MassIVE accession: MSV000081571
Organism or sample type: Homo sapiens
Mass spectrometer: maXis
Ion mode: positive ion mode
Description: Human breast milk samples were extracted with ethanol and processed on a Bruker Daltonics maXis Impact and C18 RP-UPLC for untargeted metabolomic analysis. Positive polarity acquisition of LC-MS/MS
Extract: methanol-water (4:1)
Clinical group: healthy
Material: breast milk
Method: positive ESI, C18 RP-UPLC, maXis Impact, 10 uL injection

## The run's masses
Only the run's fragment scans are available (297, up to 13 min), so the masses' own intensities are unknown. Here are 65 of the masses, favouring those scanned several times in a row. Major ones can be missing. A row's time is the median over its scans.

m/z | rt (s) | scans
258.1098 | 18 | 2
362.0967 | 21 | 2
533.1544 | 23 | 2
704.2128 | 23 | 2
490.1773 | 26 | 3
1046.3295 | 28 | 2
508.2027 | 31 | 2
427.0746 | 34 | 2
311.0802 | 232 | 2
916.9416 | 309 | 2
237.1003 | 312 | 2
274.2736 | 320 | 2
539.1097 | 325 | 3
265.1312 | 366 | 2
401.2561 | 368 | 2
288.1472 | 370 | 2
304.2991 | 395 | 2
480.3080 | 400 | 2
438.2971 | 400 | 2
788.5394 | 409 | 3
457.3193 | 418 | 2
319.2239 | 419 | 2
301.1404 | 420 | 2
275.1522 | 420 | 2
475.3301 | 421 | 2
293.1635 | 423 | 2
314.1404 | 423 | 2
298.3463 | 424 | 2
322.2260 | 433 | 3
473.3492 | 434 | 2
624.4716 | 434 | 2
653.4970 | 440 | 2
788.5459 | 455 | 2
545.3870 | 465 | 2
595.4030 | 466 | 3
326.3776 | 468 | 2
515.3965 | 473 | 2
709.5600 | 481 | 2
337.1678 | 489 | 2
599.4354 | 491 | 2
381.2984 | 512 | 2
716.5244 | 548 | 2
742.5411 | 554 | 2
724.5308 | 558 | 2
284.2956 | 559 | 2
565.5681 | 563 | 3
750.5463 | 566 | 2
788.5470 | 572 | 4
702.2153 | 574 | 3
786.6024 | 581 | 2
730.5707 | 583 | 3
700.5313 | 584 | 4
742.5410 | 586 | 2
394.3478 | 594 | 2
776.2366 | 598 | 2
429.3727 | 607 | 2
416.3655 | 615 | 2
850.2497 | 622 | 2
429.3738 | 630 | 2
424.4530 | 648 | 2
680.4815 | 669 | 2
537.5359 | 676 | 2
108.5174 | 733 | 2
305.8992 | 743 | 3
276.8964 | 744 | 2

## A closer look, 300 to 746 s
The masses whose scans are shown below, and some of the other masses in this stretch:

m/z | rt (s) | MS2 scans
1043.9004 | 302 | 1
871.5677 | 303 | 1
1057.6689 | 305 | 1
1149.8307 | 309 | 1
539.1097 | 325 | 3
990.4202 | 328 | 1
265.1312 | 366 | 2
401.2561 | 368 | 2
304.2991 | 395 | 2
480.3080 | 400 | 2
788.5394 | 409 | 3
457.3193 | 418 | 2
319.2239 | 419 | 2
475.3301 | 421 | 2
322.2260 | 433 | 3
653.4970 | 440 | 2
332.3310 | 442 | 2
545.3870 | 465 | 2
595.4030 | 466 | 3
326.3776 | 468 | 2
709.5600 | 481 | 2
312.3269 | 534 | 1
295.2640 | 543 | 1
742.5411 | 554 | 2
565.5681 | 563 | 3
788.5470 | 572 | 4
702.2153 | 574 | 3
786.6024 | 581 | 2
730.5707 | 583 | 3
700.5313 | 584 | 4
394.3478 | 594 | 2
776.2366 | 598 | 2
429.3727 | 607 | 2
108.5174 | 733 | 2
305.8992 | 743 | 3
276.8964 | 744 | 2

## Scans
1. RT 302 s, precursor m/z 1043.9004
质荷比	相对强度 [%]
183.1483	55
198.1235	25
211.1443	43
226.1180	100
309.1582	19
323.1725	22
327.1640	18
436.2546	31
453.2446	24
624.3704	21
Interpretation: Unassigned.

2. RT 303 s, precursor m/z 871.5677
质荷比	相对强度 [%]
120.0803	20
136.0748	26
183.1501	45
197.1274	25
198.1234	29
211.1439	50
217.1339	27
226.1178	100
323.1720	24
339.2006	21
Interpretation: Small ions: 120.0803 C8H10N+.

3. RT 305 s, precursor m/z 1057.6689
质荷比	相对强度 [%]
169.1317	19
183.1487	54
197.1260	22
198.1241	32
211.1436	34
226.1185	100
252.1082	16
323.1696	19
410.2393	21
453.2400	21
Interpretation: Unknown.

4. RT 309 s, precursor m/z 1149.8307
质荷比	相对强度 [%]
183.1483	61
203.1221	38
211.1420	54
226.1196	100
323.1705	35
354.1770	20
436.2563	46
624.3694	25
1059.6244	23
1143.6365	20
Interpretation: No annotation.

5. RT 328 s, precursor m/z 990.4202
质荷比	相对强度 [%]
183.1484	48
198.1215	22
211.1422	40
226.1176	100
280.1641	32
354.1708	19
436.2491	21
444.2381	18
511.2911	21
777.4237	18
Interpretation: No annotation.

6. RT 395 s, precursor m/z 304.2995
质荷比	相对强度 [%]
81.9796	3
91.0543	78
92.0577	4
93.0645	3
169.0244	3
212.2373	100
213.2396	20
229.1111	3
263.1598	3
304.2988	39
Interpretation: [M]+ of C21H38N: Benzododecinium, CCCCCCCCCCCC[N+](C)(C)Cc1ccccc1, or an isomer much like it. Likely class: Benzene and substituted derivatives. A better scan would help confirm this.
Assigned peaks: 304.2988 C21H38N+ precursor | 212.2373 C14H30N+ loss of C7H8 | 91.0543 C7H7+

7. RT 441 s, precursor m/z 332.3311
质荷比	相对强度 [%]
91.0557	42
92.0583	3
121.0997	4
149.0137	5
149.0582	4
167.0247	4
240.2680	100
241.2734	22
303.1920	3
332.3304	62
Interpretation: Composition C23H42N+; not identified further. Likely class: Benzene and substituted derivatives. A better scan would help confirm this.
Assigned peaks: 332.3304 C23H42N+ precursor | 240.2680 C16H34N+ loss of C7H8

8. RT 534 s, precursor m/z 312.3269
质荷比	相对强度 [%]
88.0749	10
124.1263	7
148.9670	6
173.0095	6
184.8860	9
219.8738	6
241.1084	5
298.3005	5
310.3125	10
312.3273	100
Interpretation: Best ion formula, uncertain: C20H42NO+. The call may need more than this one scan.

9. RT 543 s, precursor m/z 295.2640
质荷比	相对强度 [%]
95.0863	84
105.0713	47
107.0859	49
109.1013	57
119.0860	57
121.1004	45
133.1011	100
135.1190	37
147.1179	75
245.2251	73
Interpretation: Likely formula C19H34O2 ([M+H]+, ion C19H35O2+). Likely class: Fatty Acyls.
Assigned peaks: 245.2251 C18H29+ | 133.1011 C10H13+ | 121.1004 C9H13+ loss of C10H22O2 | 119.0860 C9H11+ | 109.1013 C8H13+ loss of C11H22O2 | 107.0859 C8H11+ loss of C11H24O2 | 95.0863 C7H11+

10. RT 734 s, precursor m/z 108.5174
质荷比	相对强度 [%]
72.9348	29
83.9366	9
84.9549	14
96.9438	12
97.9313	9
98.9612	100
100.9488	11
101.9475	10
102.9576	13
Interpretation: Likely inorganic or metal-containing ion.

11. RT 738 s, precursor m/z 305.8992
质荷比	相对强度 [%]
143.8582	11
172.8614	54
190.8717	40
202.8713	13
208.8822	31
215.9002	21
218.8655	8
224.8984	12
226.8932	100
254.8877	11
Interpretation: Likely inorganic or metal-containing ion.

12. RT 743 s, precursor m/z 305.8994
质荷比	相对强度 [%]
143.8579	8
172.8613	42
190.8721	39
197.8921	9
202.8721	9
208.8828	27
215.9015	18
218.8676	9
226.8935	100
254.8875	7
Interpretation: Likely inorganic or metal-containing ion.

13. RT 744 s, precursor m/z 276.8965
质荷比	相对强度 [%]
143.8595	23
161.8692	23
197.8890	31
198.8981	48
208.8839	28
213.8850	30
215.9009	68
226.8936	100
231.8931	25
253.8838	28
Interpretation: Likely inorganic or metal-containing ion.

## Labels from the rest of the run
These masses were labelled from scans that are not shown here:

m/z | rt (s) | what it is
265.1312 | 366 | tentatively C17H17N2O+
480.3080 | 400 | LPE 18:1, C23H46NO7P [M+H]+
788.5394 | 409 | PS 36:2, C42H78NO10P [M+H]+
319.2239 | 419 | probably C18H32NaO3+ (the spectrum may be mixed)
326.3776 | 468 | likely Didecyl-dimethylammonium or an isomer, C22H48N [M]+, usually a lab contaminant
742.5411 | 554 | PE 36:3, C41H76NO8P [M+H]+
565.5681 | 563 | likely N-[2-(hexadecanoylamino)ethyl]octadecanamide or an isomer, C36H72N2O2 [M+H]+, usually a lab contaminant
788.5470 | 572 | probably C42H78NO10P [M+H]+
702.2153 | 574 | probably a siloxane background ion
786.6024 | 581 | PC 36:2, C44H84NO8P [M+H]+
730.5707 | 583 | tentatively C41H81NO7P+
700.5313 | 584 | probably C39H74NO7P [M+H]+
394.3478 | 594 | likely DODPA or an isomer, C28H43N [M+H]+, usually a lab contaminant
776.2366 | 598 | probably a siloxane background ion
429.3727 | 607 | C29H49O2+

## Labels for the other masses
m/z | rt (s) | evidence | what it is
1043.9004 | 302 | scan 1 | no label
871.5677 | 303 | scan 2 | no label
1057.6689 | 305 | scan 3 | no label
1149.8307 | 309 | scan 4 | no label
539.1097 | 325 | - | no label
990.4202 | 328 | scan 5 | no label
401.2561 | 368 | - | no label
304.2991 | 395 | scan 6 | likely Benzododecinium or an isomer, C21H38N [M]+, usually a lab contaminant
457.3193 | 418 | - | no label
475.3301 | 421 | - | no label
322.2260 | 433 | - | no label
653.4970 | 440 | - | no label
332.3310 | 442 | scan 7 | probably C23H42N+
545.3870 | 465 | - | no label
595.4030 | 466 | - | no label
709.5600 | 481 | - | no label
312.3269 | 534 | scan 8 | tentatively C20H42NO+
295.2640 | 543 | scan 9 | probably C19H34O2 [M+H]+
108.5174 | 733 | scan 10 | probably an inorganic or metal-containing ion
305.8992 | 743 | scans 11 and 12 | probably an inorganic or metal-containing ion
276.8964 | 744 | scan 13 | probably an inorganic or metal-containing ion